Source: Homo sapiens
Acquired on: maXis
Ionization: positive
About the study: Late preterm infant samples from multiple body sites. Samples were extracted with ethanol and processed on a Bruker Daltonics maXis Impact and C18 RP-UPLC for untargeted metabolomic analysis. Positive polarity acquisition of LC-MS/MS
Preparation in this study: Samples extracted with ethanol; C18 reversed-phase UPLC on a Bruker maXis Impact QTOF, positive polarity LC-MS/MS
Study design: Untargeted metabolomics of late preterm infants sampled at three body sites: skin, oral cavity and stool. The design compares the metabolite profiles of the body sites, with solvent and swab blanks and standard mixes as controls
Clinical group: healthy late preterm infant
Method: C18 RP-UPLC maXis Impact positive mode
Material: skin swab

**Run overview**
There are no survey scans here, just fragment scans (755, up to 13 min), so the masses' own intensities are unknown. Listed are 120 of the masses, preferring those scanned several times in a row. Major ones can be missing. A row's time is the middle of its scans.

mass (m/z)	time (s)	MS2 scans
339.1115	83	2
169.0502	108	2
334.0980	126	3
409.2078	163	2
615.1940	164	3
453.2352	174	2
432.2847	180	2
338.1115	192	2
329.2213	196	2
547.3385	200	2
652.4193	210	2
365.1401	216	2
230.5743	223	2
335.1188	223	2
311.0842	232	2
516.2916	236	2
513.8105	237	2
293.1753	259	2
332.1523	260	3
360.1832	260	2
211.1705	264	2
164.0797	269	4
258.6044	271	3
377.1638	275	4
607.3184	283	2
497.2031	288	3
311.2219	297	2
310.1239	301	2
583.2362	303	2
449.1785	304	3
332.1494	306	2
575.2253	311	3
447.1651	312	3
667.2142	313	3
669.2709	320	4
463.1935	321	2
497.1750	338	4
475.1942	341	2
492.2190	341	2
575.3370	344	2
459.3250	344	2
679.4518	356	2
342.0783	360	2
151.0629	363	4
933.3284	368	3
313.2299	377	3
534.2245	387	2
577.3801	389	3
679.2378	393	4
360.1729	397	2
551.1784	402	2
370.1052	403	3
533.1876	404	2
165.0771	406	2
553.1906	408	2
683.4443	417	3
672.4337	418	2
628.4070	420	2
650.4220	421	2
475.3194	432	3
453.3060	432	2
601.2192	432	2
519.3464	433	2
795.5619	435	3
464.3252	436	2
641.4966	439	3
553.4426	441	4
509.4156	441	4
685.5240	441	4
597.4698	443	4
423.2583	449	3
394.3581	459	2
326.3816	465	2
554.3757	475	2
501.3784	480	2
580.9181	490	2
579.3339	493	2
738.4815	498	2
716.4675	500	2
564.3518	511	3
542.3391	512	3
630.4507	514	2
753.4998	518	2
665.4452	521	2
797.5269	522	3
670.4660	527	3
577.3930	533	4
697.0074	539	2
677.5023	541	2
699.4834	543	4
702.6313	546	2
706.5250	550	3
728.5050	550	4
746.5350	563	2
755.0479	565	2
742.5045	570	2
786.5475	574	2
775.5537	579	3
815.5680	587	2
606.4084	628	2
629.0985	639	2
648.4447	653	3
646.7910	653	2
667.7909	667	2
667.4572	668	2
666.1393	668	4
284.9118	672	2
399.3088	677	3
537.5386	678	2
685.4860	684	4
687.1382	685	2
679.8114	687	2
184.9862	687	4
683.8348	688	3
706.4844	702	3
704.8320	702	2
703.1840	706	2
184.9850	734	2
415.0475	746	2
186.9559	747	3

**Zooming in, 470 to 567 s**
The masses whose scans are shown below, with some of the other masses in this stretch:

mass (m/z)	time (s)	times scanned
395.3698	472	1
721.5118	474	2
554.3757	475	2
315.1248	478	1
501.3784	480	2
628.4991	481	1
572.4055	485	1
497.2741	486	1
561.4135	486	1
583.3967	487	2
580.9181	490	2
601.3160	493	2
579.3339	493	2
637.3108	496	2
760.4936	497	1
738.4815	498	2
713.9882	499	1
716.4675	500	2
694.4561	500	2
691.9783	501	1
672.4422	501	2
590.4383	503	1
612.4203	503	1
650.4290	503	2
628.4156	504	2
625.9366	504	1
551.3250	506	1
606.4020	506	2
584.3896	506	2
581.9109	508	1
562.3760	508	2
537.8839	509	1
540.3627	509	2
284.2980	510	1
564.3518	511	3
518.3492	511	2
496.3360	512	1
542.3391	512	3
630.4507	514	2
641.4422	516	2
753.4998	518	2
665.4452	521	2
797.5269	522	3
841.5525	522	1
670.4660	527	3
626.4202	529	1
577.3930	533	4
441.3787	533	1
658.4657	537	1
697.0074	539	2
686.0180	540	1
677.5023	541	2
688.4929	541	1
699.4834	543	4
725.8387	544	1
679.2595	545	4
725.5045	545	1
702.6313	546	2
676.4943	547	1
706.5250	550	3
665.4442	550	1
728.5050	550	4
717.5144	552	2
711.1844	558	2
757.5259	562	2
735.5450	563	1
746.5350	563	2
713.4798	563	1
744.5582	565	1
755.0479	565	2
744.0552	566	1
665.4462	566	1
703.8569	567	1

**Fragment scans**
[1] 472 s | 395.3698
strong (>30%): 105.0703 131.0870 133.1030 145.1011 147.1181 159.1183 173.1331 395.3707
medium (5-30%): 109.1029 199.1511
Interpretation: Best ion formula, uncertain: C29H47+. Estimated probability 0.88. Likely class: Steroids and steroid derivatives.
Chance of each structure: Ikshusterol, CCC(CCC(C)C1CCC2C3C(O)C=C4CC(O)CCC4(C)C3CCC12C)C(C)C as [M+H-2H2O]+: 19%; Stigmast-4-ene-3,6-diol, CCC(CCC(C)C1CCC2C3CC(O)C4=CC(O)CCC4(C)C3CCC12C)C(C)C as [M+H-2H2O]+: 4%; CCC(CCC(C)C1CCC2C3C=CC4=CC=CCC4(C)C3CCC12C)C(C)C as [M+H]+: 4%; other: 73%
Peak formulas, by exact mass: 395.3707 C29H47+ precursor; 173.1331 C13H17+; 159.1183 C12H15+; 147.1181 C11H15+; 145.1011 C11H13+; 133.1030 C10H13+; 131.0870 C10H11+; 109.1029 C8H13+; 105.0703 C8H9+

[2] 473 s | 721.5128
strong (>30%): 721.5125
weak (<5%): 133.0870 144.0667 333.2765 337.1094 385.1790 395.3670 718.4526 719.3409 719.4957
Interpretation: Best ion formula, uncertain: C36H74NaO12+. This ion alone may not settle the call.

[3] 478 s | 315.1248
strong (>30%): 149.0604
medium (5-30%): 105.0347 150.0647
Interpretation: [M+H]+ of C18H18O5; probably Diethylene glycol dibenzoate, O=C(OCCOCCOC(=O)c1ccccc1)c1ccccc1 or a near isomer. Estimated probability 0.89.
Chance of each structure for C18H18O5 [M+H]+: Diethylene glycol dibenzoate, O=C(OCCOCCOC(=O)c1ccccc1)c1ccccc1: 45%; other: 55%
Peak formulas, by exact mass: 149.0604 C9H9O2+; 105.0347 C7H5O+

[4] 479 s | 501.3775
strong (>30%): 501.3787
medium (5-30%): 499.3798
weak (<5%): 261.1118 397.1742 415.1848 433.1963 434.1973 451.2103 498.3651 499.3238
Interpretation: Best ion formula, uncertain: C26H54NaO7+. This ion alone may not settle the call.

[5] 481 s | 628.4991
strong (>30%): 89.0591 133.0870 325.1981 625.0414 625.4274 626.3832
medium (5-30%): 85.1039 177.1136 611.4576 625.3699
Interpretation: Likely formula C32H66O10 ([M+NH4]+, ion C32H70NO10+).

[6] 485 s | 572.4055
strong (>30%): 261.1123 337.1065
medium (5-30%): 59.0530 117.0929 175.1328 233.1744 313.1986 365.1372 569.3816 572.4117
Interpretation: Small ions: 117.0929 C6H13O2+. No confident formula. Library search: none.

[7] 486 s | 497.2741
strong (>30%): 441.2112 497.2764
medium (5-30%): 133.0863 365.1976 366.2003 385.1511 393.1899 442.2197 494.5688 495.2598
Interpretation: Best ion formula, uncertain: C24H41N4O5S+. This scan alone may not settle the call.

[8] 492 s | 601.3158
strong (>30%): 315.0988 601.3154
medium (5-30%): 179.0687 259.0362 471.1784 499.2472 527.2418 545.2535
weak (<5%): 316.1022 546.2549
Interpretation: Likely formula C28H51O10P ([M+Na]+, ion C28H51NaO10P+). This scan alone may not settle the call. Estimated probability 0.78.
Peak formulas, by exact mass: 601.3154 C28H51NaO10P+ precursor; 545.2535 C24H43NaO10P+ (loss of C4H8); 527.2418 C24H41NaO9P+ (loss of C4H10O); 471.1784 C20H33NaO9P+

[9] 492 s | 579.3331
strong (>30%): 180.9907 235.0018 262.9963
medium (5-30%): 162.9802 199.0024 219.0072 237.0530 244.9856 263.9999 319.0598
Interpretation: Elutes with scan 8, and the two masses fit one molecule, C28H51O10P, as [M+Na]+ there and [M+H]+ here. The ion is then C28H52O10P+.
Chance of each structure for C28H51O10P [M+H]+: CCCCOC(=O)CC(C(=O)OCCCC)P(=O)(OCCCC)C(CC(=O)OCCCC)C(=O)OCCCC (in silico): 13%; other: 87%
Peak formulas, by exact mass: 244.9856 C8H6O7P+; 180.9907 C4H6O6P+; 162.9802 C4H4O5P+

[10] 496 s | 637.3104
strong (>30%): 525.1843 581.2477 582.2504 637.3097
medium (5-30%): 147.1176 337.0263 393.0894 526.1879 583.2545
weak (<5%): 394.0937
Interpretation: Precursor loses C4H8 to 581.2477. Candidate ion formulas, none certain: C29H49O15+, score 0.18. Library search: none.

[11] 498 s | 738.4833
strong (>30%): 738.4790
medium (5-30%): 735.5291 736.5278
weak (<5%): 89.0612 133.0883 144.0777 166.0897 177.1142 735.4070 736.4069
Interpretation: Small ions: 89.0612 C4H9O2+. No confident formula. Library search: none.

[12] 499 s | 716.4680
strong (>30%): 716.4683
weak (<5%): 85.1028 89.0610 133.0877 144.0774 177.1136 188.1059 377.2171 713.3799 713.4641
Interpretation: Best ion formula, uncertain: C34H70NO12S+. This scan alone may not settle the call. Estimated probability 0.66.
Peak formulas, by exact mass: 716.4683 C34H70NO12S+ precursor; 188.1059 C12H14NO+; 177.1136 C8H17O4+; 133.0877 C6H13O3+; 89.0610 C4H9O2+; 85.1028 C6H13+

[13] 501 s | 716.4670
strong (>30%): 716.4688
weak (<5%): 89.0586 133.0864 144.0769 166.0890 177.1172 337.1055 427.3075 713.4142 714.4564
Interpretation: Best ion formula, uncertain: C34H70NO12S+. This scan alone may not settle the call. Estimated probability 0.66.
Peak formulas, by exact mass: 716.4688 C34H70NO12S+ precursor; 166.0890 C6H16NO2S+; 133.0864 C6H13O3+; 89.0586 C4H9O2+

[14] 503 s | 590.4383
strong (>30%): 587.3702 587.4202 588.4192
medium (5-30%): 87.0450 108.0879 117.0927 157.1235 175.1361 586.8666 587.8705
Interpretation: Small ions: 87.0450 C4H7O2+. No confident formula. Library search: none.

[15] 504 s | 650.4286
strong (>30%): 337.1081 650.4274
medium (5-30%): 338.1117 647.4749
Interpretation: Candidate ion formulas, none certain: C36H60NO9+, score 0.13. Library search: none.

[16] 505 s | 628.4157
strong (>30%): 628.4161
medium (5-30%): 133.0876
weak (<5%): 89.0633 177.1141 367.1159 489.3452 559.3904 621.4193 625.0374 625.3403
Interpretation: No confident formula. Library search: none.

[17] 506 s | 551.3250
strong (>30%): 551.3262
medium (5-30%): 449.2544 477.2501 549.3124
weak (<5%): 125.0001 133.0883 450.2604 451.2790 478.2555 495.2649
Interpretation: Likely formula C33H43FN2O4 ([M+H]+, ion C33H44FN2O4+). This scan alone may not settle the call. Estimated probability 0.71.
Chance of each structure for C33H43FN2O4 [M+H]+: Cc1nc2c(cc(C3CCC(C)(C)CC3)n2C)c(-c2cc(F)c3c(c2C)CCCO3)c1C(OC(C)(C)C)C(=O)O: 27%; other: 73%
Peak formulas, by exact mass: 551.3262 C33H44FN2O4+ precursor; 495.2649 C29H36FN2O4+ (loss of C4H8)

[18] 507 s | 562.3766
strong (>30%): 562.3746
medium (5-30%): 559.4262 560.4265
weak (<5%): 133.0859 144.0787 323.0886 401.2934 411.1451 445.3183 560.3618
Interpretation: No confident formula. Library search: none.

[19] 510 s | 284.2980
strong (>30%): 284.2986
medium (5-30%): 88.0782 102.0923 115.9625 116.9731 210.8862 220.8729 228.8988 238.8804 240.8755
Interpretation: Reads as inorganic or metal-containing ion. Estimated probability 0.80.

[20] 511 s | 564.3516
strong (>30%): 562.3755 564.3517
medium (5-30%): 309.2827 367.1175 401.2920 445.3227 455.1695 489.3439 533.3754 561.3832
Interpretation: No confident formula. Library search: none.

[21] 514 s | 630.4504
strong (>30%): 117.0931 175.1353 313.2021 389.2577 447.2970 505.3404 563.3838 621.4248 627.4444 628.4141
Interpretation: Best ion formula, uncertain: C32H65NNaO9+. This ion alone may not settle the call.

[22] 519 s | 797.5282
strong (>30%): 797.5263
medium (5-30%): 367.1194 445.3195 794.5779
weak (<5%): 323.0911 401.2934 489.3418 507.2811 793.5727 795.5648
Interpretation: Best ion formula, uncertain: C40H78NO12S+. What was isolated is the M+1 isotope of that ion. Estimated probability 0.53.

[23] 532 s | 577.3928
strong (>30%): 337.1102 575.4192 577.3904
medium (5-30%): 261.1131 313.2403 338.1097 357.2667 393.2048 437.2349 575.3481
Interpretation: Best ion formula, uncertain: C28H58NaO10+.

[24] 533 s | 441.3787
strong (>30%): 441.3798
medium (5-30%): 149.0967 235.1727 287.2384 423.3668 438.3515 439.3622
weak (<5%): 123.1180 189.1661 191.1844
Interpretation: Precursor loses H2O to 423.3668. Small ions: 123.1180 C9H15+. No confident formula. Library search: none.

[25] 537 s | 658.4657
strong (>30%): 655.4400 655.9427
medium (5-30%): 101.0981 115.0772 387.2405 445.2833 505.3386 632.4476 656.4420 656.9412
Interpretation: Small ions: 115.0772 C6H11O2+, 101.0981 C6H13O+. No confident formula. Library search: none.

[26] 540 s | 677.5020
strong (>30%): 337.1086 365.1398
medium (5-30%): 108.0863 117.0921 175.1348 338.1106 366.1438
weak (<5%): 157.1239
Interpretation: Best ion formula, uncertain: C37H70N2NaO7+. This scan alone may not settle the call.

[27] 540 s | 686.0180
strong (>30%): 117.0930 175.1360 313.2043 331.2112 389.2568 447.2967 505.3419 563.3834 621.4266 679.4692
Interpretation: Small ions: 117.0930 C6H13O2+. No confident formula. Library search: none.

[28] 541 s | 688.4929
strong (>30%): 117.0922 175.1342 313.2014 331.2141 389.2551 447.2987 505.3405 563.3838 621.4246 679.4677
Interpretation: Best ion formula, uncertain: C37H70NO10+. This ion alone may not settle the call. Estimated probability 0.60.
Peak formulas, by exact mass: 563.3838 C29H55O10+; 505.3405 C26H49O9+; 447.2987 C23H43O8+; 389.2551 C20H37O7+; 331.2141 C17H31O6+; 313.2014 C17H29O5+; 175.1342 C9H19O3+; 117.0922 C6H13O2+

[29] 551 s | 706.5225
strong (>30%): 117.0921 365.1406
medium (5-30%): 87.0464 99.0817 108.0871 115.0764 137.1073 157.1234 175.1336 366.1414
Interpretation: Best ion formula, uncertain: C41H73NO6P+. This ion alone may not settle the call.

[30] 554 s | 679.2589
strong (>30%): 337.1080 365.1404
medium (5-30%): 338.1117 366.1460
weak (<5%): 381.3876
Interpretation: Candidate ion formulas, none certain: C33H43O15+, score 0.46; C31H44NaO15+, score 0.18. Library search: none.

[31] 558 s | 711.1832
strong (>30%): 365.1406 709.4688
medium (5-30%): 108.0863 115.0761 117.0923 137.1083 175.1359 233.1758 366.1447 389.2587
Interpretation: Small ions: 137.1083 C8H13N2+. No confident formula. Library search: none.

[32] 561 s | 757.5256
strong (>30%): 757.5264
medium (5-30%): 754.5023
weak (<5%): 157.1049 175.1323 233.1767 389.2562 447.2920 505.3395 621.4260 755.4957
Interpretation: Best ion formula, uncertain: C42H75N2NaO6P+. This ion alone may not settle the call. Estimated probability 0.84.
Peak formulas, by exact mass: 757.5264 C42H75N2NaO6P+ precursor; 175.1323 C9H19O3+

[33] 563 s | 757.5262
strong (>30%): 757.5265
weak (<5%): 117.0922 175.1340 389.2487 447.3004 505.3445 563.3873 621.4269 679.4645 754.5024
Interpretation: Best ion formula, uncertain: C42H75N2NaO6P+. This ion alone may not settle the call. Estimated probability 0.87.
Peak formulas, by exact mass: 757.5265 C42H75N2NaO6P+ precursor; 175.1340 C9H19O3+; 117.0922 C6H13O2+

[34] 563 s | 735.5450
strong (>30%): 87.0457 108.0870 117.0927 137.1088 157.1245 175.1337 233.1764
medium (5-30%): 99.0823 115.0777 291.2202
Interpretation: Best ion formula, uncertain: C42H76N2O6P+. This scan alone may not settle the call. Estimated probability 0.78.
Peak formulas, by exact mass: 175.1337 C9H19O3+; 157.1245 C9H17O2+; 117.0927 C6H13O2+; 99.0823 C6H11O+; 87.0457 C4H7O2+

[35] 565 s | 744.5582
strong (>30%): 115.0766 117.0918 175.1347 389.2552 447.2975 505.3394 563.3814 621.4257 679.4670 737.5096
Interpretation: Best ion formula, uncertain: C41H79NO8P+. This scan alone may not settle the call.

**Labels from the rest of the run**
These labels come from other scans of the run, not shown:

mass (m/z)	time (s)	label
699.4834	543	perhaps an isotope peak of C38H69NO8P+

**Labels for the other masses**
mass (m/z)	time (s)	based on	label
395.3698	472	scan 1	tentatively C29H47+
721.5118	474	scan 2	tentatively C36H74NaO12+
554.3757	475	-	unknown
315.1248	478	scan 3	likely Diethylene glycol dibenzoate or an isomer, C18H18O5 [M+H]+, usually a lab contaminant
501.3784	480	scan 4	tentatively C26H54NaO7+
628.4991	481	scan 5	probably C32H66O10 [M+NH4]+
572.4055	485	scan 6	unknown
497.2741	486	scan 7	tentatively C24H41N4O5S+
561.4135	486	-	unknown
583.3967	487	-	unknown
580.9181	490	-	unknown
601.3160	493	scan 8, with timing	probably [M+Na]+ of the molecule that gives 579.3339 (C28H51O10P)
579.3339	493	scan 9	probably C28H51O10P [M+H]+
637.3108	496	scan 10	unknown
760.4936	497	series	likely a PEG-type polymer or detergent, in a series 44.026 Da apart in neutral mass
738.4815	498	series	likely a PEG-type polymer or detergent, in a series 44.026 Da apart in neutral mass
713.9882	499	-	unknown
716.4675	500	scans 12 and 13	tentatively C34H70NO12S+, in a PEG-type series, so probably a contaminant
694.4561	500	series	likely a PEG-type polymer or detergent, in a series 44.026 Da apart in neutral mass
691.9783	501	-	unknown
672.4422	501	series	likely a PEG-type polymer or detergent, in a series 44.026 Da apart in neutral mass
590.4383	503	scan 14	unknown
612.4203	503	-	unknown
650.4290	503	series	likely a PEG-type polymer or detergent, in a series 44.026 Da apart in neutral mass
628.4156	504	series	likely a PEG-type polymer or detergent, in a series 44.026 Da apart in neutral mass
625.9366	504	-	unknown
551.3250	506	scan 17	probably C33H43FN2O4 [M+H]+
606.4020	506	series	likely a PEG-type polymer or detergent, in a series 44.026 Da apart in neutral mass
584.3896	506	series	likely a PEG-type polymer or detergent, in a series 44.026 Da apart in neutral mass
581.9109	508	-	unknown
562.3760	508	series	likely a PEG-type polymer or detergent, in a series 44.026 Da apart in neutral mass
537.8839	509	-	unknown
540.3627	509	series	likely a PEG-type polymer or detergent, in a series 44.026 Da apart in neutral mass
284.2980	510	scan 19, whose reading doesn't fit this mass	unknown
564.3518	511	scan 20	unknown
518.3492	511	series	likely a PEG-type polymer or detergent, in a series 44.026 Da apart in neutral mass
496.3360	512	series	likely a PEG-type polymer or detergent, in a series 44.026 Da apart in neutral mass
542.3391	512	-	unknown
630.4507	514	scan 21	tentatively C32H65NNaO9+
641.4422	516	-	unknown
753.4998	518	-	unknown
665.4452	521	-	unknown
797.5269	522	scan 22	perhaps an isotope peak of C40H78NO12S+
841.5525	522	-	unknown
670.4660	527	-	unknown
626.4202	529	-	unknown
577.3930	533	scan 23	tentatively C28H58NaO10+
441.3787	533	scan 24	unknown
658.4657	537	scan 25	unknown
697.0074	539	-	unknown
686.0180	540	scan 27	unknown
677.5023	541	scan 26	tentatively C37H70N2NaO7+
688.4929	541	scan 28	tentatively C37H70NO10+
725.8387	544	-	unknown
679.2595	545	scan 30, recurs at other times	unknown (perhaps background, or a peak's tail)
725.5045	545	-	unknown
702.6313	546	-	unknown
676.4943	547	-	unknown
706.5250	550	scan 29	tentatively C41H73NO6P+
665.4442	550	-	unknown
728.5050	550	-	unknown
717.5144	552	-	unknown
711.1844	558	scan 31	unknown
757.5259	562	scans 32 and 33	tentatively C42H75N2NaO6P+
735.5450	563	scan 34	tentatively C42H76N2O6P+
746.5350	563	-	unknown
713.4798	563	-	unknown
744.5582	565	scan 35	tentatively C41H79NO8P+
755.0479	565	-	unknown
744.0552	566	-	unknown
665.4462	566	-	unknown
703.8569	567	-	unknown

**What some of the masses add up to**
- At 493 s, 2 masses probably come from one molecule, C28H51O10P: 579.3339 [M+H]+ and 601.3160 [M+Na]+.